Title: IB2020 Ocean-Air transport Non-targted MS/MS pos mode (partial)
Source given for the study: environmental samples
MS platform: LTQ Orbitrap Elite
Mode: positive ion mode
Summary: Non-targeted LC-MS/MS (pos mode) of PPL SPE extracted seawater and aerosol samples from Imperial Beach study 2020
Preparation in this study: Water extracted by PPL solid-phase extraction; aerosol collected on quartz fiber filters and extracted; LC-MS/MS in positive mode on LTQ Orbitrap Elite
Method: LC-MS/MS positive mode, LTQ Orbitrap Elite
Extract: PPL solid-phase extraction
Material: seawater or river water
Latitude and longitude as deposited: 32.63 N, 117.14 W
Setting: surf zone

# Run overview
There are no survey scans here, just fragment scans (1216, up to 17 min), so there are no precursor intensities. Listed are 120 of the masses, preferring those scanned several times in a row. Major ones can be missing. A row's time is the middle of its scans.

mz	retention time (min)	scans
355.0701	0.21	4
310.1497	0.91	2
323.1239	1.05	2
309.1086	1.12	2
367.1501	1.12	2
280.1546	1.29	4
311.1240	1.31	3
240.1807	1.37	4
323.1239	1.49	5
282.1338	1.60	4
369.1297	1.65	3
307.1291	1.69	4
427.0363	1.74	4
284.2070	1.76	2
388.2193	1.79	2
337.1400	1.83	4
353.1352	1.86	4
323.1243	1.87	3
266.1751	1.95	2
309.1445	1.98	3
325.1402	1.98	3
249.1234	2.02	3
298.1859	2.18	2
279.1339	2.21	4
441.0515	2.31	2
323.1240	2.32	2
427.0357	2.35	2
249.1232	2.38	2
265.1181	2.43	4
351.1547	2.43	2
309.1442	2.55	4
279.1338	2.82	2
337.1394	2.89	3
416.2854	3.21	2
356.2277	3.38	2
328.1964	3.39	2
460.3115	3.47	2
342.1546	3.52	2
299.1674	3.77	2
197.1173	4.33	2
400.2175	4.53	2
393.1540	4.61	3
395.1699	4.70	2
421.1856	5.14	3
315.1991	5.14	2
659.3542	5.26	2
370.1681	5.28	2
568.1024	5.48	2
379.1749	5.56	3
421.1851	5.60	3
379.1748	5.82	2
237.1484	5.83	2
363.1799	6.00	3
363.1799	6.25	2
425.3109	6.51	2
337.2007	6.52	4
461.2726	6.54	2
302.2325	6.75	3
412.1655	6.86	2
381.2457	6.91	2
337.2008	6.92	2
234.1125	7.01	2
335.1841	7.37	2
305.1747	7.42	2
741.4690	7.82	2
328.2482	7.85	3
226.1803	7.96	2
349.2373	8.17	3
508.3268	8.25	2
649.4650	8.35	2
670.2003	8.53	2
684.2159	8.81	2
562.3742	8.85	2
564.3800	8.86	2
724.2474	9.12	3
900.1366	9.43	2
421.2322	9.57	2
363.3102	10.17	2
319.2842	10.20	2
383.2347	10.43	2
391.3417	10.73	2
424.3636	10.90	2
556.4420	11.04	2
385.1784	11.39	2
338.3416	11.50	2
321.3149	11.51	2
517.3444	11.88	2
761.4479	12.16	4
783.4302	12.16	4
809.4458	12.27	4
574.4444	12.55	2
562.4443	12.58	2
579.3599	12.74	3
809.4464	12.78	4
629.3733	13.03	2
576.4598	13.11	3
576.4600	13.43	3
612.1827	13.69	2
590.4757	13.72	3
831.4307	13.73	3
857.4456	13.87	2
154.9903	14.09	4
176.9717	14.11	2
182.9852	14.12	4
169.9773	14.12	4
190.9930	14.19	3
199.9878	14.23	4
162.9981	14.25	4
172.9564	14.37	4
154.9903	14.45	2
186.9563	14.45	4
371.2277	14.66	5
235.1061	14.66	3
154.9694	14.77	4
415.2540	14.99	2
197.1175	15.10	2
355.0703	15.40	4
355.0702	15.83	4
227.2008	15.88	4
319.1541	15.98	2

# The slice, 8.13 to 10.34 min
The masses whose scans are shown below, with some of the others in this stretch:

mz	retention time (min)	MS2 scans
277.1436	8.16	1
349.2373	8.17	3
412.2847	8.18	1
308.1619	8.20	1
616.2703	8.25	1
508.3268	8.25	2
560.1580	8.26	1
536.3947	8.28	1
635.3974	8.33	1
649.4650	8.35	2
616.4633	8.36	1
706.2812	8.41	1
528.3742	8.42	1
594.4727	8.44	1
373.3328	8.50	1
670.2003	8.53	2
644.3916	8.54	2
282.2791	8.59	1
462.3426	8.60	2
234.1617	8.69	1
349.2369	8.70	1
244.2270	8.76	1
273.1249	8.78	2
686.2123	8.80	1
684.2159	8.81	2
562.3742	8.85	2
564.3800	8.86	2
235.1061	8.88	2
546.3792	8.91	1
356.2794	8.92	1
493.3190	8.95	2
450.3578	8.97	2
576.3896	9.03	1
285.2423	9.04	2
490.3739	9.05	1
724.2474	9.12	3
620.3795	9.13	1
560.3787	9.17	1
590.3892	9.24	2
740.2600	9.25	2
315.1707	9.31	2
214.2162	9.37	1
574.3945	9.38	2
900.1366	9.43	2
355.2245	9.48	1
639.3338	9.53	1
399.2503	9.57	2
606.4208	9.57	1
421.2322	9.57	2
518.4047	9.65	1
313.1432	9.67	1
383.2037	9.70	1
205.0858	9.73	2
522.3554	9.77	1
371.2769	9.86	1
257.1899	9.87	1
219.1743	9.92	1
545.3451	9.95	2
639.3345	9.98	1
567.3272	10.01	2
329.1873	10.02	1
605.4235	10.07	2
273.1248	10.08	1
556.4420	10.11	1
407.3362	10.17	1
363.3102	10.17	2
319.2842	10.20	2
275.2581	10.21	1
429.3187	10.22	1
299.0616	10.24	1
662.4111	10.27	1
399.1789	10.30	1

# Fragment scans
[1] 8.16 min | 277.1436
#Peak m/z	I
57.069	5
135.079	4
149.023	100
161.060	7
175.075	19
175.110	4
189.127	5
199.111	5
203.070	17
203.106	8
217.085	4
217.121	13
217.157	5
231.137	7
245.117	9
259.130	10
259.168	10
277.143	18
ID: The ion is C16H21O4+.
Peaks:
- m/z 57.069 C4H9+
- m/z 135.079 C9H11O+
- m/z 149.023 C8H5O3+
- m/z 161.060 C10H9O2+
- m/z 175.075 C11H11O2+
- m/z 175.110 C12H15O+
- m/z 189.127 C13H17O+ (C3H4O3 lost)
- m/z 199.111 C14H15O+ (C2H6O3 lost)
- m/z 203.070 C12H11O3+ (C4H10O lost)
- m/z 203.106 C13H15O2+ (C3H6O2 lost)
- m/z 217.085 C13H13O3+ (C3H8O lost)
- m/z 217.121 C14H17O2+ (C2H4O2 lost)
- m/z 231.137 C15H19O2+ (CH2O2 lost)
- m/z 245.117 C15H17O3+ (CH4O lost)
- m/z 277.143 C16H21O4+ (precursor)

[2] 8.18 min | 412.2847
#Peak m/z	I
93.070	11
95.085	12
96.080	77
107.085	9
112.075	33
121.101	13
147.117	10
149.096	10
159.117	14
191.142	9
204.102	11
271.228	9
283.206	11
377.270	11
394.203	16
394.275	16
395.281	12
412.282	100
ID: The ion is C26H38NO3+. This scan alone may not settle the call.
Peaks:
- m/z 93.070 C7H9+
- m/z 95.085 C7H11+
- m/z 96.080 C6H10N+
- m/z 107.085 C8H11+
- m/z 112.075 C6H10NO+
- m/z 121.101 C9H13+
- m/z 147.117 C11H15+
- m/z 149.096 C10H13O+
- m/z 191.142 C13H19O+
- m/z 271.228 C19H29N+•
- m/z 377.270 C26H35NO+•
- m/z 395.281 C26H37NO2+•
- m/z 412.282 C26H38NO3+ (precursor)

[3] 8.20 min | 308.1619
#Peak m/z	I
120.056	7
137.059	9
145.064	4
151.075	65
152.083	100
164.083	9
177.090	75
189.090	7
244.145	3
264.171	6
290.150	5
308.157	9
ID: Fragments with one fitting formula: 151.075 C9H11O2+, 137.059 C8H9O2+. Formula candidates: C13H27NO5P+ 0.11.

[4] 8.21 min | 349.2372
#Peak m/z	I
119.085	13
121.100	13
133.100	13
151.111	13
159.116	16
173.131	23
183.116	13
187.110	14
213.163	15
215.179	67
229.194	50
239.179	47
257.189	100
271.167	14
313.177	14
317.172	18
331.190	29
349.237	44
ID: Likely formula C21H32O4 ([M+H]+, ion C21H33O4+).
Peaks:
- m/z 119.085 C9H11+
- m/z 121.100 C9H13+
- m/z 133.100 C10H13+
- m/z 151.111 C10H15O+
- m/z 159.116 C12H15+
- m/z 173.131 C13H17+
- m/z 183.116 C14H15+
- m/z 187.110 C13H15O+
- m/z 213.163 C16H21+
- m/z 215.179 C16H23+
- m/z 229.194 C17H25+
- m/z 239.179 C18H23+
- m/z 257.189 C18H25O+ (C3H8O3 lost)
- m/z 349.237 C21H33O4+ (precursor)

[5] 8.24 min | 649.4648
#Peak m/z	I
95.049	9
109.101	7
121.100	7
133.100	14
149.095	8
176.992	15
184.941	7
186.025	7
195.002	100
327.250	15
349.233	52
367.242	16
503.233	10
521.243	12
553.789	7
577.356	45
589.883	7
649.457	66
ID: Ion formula probably C36H66NaO8+. This ion alone may not settle the call.

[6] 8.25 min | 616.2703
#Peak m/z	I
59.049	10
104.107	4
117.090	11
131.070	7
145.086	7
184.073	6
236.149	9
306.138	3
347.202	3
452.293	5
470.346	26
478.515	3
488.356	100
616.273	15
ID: Fragments with one fitting formula: 145.086 C7H13O3+, 131.070 C6H11O3+, 117.090 C6H13O2+, 59.049 C3H7O+.

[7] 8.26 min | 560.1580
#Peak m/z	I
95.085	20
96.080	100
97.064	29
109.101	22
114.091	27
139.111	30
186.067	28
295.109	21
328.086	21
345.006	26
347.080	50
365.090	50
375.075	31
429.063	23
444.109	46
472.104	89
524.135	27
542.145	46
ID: Neutral losses: H2O to 542.145, 2 H2O to 524.135. Formula candidates: C21H31NNaO15+ 0.63; C16H35NO18P+ 0.21. If right, neutral C21H31NO15, [M+Na]+. If C21H31NNaO15+: fragments: 542.145 C21H29NNaO14+, 472.104 C17H23NNaO13+, 444.109 C16H23NNaO12+, 429.063 C15H18NaO13+, 375.075 C11H19O14+, 365.090 C10H21O14+, 347.080 C10H19O13+, 345.006 C10H10NaO12+, 328.086 C10H18NO11+, 139.111 C9H15O+, 114.091 C6H12NO+, 109.101 C8H13+, 97.064 C6H9O+, 96.080 C6H10N+, 95.085 C7H11+.

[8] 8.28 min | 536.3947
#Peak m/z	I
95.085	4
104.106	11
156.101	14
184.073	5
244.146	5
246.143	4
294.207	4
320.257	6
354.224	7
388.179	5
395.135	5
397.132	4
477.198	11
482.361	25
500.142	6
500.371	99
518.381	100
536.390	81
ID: The ion is C31H54NO6+.
Peaks:
- m/z 95.085 C7H11+
- m/z 104.106 C5H14NO+
- m/z 156.101 C8H14NO2+
- m/z 320.257 C20H34NO2+
- m/z 482.361 C31H48NO3+ (3 H2O lost)
- m/z 500.371 C31H50NO4+ (2 H2O lost)
- m/z 518.381 C31H52NO5+ (H2O lost)
- m/z 536.390 C31H54NO6+ (precursor)

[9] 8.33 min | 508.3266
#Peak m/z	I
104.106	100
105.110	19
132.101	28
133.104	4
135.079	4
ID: Tentatively CCC=CCC=CCC=CCC=CCC=CCC(=O)OCC(O)COC(OCC[N+](C)(C)C)C(=O)[O-] or a related isomer (C28H45NO7, [M+H]+).
Peaks:
- m/z 104.106 C5H14NO+
- m/z 132.101 C6H14NO2+

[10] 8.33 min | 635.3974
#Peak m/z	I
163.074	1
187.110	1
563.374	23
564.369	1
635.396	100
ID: Ion formula probably C30H60NaO12+.
Chance of each structure for C30H60O12 [M+Na]+:
- CCCCCCCCCOCCOCCOCCOCCOCCOCCOCCOCCOCCOCCC(=O)O (in silico), p=16%
- something else, p=84%
Peaks:
- m/z 563.374 C27H56NaO10+ (C3H4O2 lost)
- m/z 635.396 C30H60NaO12+ (precursor)

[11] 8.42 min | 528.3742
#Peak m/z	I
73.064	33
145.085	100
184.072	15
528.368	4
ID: Likely formula C25H50O10 ([M+NH4]+, ion C25H54NO10+).
Peaks:
- m/z 73.064 C4H9O+
- m/z 145.085 C7H13O3+
- m/z 528.368 C25H54NO10+ (precursor)

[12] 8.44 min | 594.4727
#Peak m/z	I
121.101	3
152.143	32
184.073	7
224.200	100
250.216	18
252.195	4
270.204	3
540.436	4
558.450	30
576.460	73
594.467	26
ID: The ion is C35H64NO6+.
Peaks:
- m/z 152.143 C10H18N+
- m/z 224.200 C14H26NO+
- m/z 250.216 C16H28NO+
- m/z 252.195 C15H26NO2+
- m/z 558.450 C35H60NO4+ (2 H2O lost)
- m/z 576.460 C35H62NO5+ (H2O lost)
- m/z 594.467 C35H64NO6+ (precursor)

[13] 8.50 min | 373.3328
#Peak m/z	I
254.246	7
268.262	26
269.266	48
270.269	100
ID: Ion formula probably C21H43N2O3+. The selected precursor is its M+2 isotope peak.

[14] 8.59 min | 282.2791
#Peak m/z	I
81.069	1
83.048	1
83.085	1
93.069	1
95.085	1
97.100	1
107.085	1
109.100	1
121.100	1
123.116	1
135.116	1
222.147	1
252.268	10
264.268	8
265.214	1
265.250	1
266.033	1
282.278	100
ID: Likely the lipid SPB 18:1;O2 (C18H37NO2, [M+H-H2O]+).
Peaks:
- m/z 81.069 C6H9+
- m/z 83.048 C5H7O+
- m/z 83.085 C6H11+
- m/z 93.069 C7H9+
- m/z 95.085 C7H11+
- m/z 97.100 C7H13+
- m/z 107.085 C8H11+
- m/z 109.100 C8H13+
- m/z 121.100 C9H13+
- m/z 123.116 C9H15+
- m/z 135.116 C10H15+
- m/z 252.268 C17H34N+ (CH2O lost)
- m/z 264.268 C18H34N+ (H2O lost)
- m/z 282.278 C18H36NO+ (precursor)

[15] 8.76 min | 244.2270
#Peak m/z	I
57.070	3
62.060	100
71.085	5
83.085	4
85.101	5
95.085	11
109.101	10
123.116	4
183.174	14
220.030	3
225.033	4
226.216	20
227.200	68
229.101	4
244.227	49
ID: Putatively N-lauroylethanolamine (C14H29NO2, [M+H]+): CCCCCCCCCCCC(=O)NCCO The spectrum does not place double bonds or branches.
Peaks:
- m/z 57.070 C4H9+
- m/z 62.060 C2H8NO+
- m/z 71.085 C5H11+
- m/z 83.085 C6H11+
- m/z 85.101 C6H13+
- m/z 95.085 C7H11+
- m/z 109.101 C8H13+
- m/z 123.116 C9H15+
- m/z 183.174 C12H23O+ (C2H7NO lost)
- m/z 226.216 C14H28NO+ (H2O lost)
- m/z 227.200 C14H27O2+ (NH3 lost)
- m/z 244.227 C14H30NO2+ (precursor)

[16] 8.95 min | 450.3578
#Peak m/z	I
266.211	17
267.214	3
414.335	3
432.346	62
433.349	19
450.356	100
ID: The ion is C27H48NO4+.
Peaks:
- m/z 266.211 C16H28NO2+
- m/z 414.335 C27H44NO2+ (2 H2O lost)
- m/z 432.346 C27H46NO3+ (H2O lost)
- m/z 450.356 C27H48NO4+ (precursor)

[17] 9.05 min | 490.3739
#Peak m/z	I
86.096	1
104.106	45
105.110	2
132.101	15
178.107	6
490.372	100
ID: The ion is C26H52NO7+.
Peaks:
- m/z 104.106 C5H14NO+
- m/z 132.101 C6H14NO2+
- m/z 178.107 C7H16NO4+
- m/z 490.372 C26H52NO7+ (precursor)

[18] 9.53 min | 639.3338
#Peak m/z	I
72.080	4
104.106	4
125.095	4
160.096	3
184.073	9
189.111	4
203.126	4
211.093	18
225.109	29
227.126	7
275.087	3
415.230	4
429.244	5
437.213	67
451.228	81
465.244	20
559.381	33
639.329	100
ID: Likely formula C31H52O12 ([M+Na]+, ion C31H52NaO12+).
Peaks:
- m/z 125.095 C8H13O+
- m/z 189.111 C9H17O4+
- m/z 203.126 C10H19O4+
- m/z 211.093 C9H16NaO4+
- m/z 225.109 C10H18NaO4+
- m/z 227.126 C12H19O4+
- m/z 415.230 C21H35O8+
- m/z 429.244 C20H38NaO8+
- m/z 437.213 C21H34NaO8+
- m/z 451.228 C22H36NaO8+
- m/z 465.244 C23H38NaO8+
- m/z 639.329 C31H52NaO12+ (precursor)

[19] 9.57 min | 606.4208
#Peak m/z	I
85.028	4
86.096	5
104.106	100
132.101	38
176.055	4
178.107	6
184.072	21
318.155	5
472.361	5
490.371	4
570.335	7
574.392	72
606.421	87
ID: Level 4: C31H59NO10 | [M+H]+.
Peaks:
- m/z 86.096 C5H12N+
- m/z 104.106 C5H14NO+
- m/z 132.101 C6H14NO2+
- m/z 178.107 C7H16NO4+
- m/z 318.155 C14H24NO7+
- m/z 472.361 C26H50NO6+
- m/z 490.371 C26H52NO7+
- m/z 574.392 C30H56NO9+ (CH4O lost)
- m/z 606.421 C31H60NO10+ (precursor)

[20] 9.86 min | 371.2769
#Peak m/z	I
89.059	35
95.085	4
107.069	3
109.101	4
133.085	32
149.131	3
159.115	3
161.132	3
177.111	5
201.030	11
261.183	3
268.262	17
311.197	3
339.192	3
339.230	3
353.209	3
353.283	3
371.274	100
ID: Likely formula C19H40O5 ([M+Na]+, ion C19H40NaO5+). Likely class: Organooxygen compounds. This ion alone may not settle the call.
Peaks:
- m/z 95.085 C7H11+
- m/z 107.069 C4H11O3+
- m/z 109.101 C8H13+
- m/z 149.131 C11H17+
- m/z 159.115 C12H15+
- m/z 161.132 C12H17+
- m/z 371.274 C19H40NaO5+ (precursor)

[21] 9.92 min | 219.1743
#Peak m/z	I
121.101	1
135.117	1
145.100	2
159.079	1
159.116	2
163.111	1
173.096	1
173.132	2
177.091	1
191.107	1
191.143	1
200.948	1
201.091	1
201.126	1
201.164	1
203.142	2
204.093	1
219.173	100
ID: The ion is C15H23O+.
Peaks:
- m/z 121.101 C9H13+ (C6H10O lost)
- m/z 135.117 C10H15+ (C5H8O lost)
- m/z 145.100 C11H13+ (C4H10O lost)
- m/z 159.116 C12H15+ (C3H8O lost)
- m/z 163.111 C11H15O+ (C4H8 lost)
- m/z 173.132 C13H17+ (C2H6O lost)
- m/z 191.143 C13H19O+ (C2H4 lost)
- m/z 203.142 C14H19O+ (CH4 lost)
- m/z 219.173 C15H23O+ (precursor)

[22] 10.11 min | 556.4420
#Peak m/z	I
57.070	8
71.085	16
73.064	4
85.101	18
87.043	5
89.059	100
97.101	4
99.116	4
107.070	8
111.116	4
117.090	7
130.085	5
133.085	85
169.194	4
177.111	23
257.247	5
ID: Tentatively Octaethylene glycol monododecyl ether, CCCCCCCCCCCCOCCOCCOCCOCCOCCOCCOCCOCCO or a related isomer (C28H58O9, [M+NH4]+). Likely class: Organooxygen compounds.
Peaks:
- m/z 57.070 C4H9+
- m/z 71.085 C5H11+
- m/z 73.064 C4H9O+
- m/z 85.101 C6H13+
- m/z 87.043 C4H7O2+
- m/z 89.059 C4H9O2+
- m/z 107.070 C4H11O3+
- m/z 117.090 C6H13O2+
- m/z 133.085 C6H13O3+
- m/z 177.111 C8H17O4+
- m/z 257.247 C16H33O2+

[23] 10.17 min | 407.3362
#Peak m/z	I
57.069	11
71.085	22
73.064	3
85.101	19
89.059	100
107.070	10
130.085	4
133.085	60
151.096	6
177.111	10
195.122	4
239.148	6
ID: Level 2: Laureth-5 | C22H46O6 | [M+H]+ | CCCCCCCCCCCCOCCOCCOCCOCCOCCO Branching and double-bond position are not determined by this spectrum. (Organic oxygen compounds > Organooxygen compounds).
Peaks:
- m/z 57.069 C4H9+
- m/z 71.085 C5H11+
- m/z 73.064 C4H9O+
- m/z 85.101 C6H13+
- m/z 151.096 C6H15O4+
- m/z 195.122 C8H19O5+
- m/z 239.148 C10H23O6+

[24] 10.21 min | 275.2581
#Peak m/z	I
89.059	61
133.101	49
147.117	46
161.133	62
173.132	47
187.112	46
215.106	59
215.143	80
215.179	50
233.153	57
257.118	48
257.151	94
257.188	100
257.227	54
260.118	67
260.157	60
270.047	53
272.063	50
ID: The ion is C16H35O3+. This scan alone may not settle the call.

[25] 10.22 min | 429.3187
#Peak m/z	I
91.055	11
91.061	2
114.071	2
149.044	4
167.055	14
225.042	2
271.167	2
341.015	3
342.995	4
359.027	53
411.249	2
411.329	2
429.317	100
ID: Elutes with scan 23, and the two masses fit one molecule, C22H46O6, as [M+H]+ there and [M+Na]+ here. That would make the ion C22H46NaO6+.

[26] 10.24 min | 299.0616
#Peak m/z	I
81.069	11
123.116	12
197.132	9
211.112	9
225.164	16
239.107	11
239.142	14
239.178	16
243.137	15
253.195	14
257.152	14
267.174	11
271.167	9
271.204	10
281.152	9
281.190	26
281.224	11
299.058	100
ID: Fragments with one fitting formula: 81.069 C6H9+.

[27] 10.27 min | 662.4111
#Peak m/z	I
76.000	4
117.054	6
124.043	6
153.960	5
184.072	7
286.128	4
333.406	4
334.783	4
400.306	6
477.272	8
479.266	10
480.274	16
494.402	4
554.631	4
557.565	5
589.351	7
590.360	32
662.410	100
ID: The ion is C33H60NO12+. This scan alone may not settle the call.

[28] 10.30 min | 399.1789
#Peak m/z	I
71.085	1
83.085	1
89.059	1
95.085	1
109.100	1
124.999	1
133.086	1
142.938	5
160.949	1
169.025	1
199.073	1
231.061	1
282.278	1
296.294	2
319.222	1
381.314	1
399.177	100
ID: Neutral losses: SO3 to 319.222. Fragments with one fitting formula: 133.086 C6H13O3+, 109.100 C8H13+, 95.085 C7H11+, 89.059 C4H9O2+, 83.085 C6H11+, 71.085 C5H11+.

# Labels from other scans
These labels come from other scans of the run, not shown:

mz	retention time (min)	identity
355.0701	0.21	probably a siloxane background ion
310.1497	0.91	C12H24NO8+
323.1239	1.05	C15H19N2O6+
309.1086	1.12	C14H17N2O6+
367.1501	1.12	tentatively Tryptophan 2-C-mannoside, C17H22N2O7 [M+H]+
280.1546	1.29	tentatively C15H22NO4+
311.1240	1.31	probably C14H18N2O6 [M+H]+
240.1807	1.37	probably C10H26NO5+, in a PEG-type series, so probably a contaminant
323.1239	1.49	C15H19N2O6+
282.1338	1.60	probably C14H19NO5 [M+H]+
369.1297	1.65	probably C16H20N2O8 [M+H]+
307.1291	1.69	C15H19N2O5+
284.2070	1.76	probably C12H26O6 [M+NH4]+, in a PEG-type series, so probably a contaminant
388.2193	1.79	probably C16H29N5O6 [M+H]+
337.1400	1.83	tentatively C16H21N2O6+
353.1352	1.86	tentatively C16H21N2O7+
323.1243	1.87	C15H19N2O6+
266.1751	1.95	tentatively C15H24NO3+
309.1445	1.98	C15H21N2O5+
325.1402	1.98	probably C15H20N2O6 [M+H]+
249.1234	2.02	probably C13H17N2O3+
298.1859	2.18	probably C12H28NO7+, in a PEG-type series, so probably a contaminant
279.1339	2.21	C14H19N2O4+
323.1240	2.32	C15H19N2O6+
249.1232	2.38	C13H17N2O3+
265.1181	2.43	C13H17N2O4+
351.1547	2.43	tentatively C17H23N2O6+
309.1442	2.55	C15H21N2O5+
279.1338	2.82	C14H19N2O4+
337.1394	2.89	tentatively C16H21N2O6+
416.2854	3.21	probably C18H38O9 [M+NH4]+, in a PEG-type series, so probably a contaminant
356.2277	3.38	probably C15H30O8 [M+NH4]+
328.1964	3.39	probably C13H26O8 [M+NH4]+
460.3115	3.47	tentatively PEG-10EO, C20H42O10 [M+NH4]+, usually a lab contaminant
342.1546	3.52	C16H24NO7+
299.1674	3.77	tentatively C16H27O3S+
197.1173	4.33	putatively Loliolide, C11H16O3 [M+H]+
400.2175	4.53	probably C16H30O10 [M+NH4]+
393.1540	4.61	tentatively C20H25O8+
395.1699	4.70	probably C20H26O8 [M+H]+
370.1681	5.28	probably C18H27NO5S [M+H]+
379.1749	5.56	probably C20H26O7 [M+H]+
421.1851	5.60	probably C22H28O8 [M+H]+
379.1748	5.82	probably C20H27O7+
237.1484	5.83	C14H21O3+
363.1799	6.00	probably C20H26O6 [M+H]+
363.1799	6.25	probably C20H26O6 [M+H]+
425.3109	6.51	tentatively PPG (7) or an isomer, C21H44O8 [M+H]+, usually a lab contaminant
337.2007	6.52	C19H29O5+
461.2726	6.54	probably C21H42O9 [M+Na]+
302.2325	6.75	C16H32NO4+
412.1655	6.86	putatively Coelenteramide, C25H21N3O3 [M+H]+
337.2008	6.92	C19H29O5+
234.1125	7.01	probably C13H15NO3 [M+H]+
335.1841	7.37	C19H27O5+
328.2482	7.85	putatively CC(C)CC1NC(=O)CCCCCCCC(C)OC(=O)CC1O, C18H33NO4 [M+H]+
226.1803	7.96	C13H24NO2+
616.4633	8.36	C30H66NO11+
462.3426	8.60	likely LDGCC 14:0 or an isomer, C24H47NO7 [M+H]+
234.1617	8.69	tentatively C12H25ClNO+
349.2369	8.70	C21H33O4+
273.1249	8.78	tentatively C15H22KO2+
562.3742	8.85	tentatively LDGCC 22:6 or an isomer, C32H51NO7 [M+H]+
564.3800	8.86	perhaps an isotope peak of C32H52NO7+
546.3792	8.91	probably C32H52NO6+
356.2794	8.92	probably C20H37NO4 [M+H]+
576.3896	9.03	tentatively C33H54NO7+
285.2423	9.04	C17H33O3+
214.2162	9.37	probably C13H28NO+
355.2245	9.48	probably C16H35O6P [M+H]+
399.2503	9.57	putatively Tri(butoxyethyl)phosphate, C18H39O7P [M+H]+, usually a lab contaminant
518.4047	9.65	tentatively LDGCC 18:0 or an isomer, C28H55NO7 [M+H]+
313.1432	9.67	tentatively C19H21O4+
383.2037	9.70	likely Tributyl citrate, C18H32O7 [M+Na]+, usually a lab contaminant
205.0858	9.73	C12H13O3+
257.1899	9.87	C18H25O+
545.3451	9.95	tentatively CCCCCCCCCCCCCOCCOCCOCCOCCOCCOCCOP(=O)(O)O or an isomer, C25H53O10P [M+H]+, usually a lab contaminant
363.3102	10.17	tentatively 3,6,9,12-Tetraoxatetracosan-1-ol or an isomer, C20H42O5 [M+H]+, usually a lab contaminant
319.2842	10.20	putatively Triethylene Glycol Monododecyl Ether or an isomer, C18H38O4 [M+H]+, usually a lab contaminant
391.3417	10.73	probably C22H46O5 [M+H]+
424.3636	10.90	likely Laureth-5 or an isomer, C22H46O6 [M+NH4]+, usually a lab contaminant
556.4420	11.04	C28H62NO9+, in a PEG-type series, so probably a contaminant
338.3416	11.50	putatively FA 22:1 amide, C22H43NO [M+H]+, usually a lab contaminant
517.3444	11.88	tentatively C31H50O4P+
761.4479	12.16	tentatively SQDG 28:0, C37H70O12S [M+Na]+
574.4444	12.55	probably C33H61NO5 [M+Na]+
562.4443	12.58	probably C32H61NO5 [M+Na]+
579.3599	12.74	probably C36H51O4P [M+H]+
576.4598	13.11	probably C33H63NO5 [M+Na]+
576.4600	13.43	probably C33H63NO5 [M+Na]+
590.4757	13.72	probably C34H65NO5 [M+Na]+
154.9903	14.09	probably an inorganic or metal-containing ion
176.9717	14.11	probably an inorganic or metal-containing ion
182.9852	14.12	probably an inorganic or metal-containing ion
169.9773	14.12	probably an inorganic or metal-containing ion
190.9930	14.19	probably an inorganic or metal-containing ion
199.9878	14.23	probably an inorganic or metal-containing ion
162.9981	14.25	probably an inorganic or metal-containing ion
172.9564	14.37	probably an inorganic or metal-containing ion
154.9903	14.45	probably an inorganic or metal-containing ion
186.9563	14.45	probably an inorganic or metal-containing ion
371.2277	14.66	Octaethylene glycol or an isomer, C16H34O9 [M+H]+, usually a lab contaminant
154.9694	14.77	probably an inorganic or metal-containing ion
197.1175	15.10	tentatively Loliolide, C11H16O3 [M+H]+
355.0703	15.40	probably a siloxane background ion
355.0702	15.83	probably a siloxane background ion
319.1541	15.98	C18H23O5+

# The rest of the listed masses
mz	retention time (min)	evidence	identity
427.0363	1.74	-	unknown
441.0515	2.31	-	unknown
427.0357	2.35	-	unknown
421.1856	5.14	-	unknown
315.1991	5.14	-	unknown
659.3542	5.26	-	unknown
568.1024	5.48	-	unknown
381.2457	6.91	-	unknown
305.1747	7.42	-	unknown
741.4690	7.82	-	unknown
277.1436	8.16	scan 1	C16H21O4+
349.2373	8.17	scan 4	probably C21H32O4 [M+H]+
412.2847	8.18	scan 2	probably C26H38NO3+
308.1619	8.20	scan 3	unknown
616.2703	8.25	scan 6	unknown
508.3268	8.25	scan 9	tentatively CCC=CCC=CCC=CCC=CCC=CCC(=O)OCC(O)COC(OCC[N+](C)(C)C)C(=O)[O-] or an isomer, C28H45NO7 [M+H]+
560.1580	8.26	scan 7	unknown
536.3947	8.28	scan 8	C31H54NO6+
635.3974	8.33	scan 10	tentatively C30H60NaO12+
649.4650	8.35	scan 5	tentatively C36H66NaO8+
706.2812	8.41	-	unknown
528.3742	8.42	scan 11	probably C25H50O10 [M+NH4]+
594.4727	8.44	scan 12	C35H64NO6+
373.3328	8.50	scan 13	perhaps an isotope peak of C21H43N2O3+
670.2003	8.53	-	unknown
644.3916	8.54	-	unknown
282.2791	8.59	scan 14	likely SPB 18:1;O2, C18H37NO2 [M+H-H2O]+
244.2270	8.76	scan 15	putatively N-lauroylethanolamine or an isomer, C14H29NO2 [M+H]+
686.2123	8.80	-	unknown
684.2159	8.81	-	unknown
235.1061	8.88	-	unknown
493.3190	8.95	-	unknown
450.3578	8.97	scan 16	C27H48NO4+
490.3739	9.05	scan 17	C26H52NO7+
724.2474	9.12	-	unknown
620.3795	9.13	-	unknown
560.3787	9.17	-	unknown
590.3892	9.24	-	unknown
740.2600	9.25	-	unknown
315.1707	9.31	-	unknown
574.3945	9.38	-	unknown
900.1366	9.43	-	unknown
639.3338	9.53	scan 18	probably C31H52O12 [M+Na]+
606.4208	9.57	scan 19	probably C31H59NO10 [M+H]+
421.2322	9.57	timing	probably [M+Na]+ of the molecule that gives 399.2503 (putatively Tri(butoxyethyl)phosphate), usually a lab contaminant
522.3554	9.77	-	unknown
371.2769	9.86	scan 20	probably C19H40O5 [M+Na]+
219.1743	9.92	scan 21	C15H23O+
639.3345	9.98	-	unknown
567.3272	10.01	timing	probably [M+Na]+ of the molecule that gives 545.3451 (tentatively CCCCCCCCCCCCCOCCOCCOCCOCCOCCOCCOP(=O)(O)O or an isomer), usually a lab contaminant
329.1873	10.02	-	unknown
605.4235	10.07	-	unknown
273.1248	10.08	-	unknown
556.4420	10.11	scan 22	tentatively Octaethylene glycol monododecyl ether or an isomer, C28H58O9 [M+NH4]+, usually a lab contaminant
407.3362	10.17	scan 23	putatively Laureth-5 or an isomer, C22H46O6 [M+H]+, usually a lab contaminant
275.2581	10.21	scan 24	probably C16H35O3+
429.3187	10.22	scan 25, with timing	probably [M+Na]+ of the molecule that gives 407.3362 (putatively Laureth-5 or an isomer), usually a lab contaminant
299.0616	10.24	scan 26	unknown
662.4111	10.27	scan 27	probably C33H60NO12+
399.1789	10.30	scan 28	unknown
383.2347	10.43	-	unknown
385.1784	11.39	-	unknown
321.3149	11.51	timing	probably [M+H-NH3]+ of the molecule that gives 338.3416 (putatively FA 22:1 amide), usually a lab contaminant
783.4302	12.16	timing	probably [M+2Na-H]+ of the molecule that gives 761.4479 (tentatively SQDG 28:0)
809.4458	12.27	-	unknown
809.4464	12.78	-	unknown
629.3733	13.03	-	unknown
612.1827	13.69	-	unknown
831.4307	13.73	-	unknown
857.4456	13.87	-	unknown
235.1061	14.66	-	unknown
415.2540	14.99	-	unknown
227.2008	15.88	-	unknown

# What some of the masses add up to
- At 9.57 min, 2 masses probably come from one molecule, putatively Tri(butoxyethyl)phosphate (C18H39O7P), usually a lab contaminant: 399.2503 [M+H]+ and 421.2322 [M+Na]+.
- At 9.95 min, 2 masses probably come from one molecule, tentatively CCCCCCCCCCCCCOCCOCCOCCOCCOCCOCCOP(=O)(O)O or an isomer (C25H53O10P), usually a lab contaminant: 545.3451 [M+H]+ and 567.3272 [M+Na]+.
- At 10.17 min, 2 masses probably come from one molecule, putatively Laureth-5 or an isomer (C22H46O6), usually a lab contaminant: 407.3362 [M+H]+ and 429.3187 [M+Na]+.
- At 11.50 min, 2 masses probably come from one molecule, putatively FA 22:1 amide (C22H43NO), usually a lab contaminant: 338.3416 [M+H]+ and 321.3149 [M+H-NH3]+.
- At 12.16 min, 2 masses probably come from one molecule, tentatively SQDG 28:0 (C37H70O12S): 761.4479 [M+Na]+ and 783.4302 [M+2Na-H]+.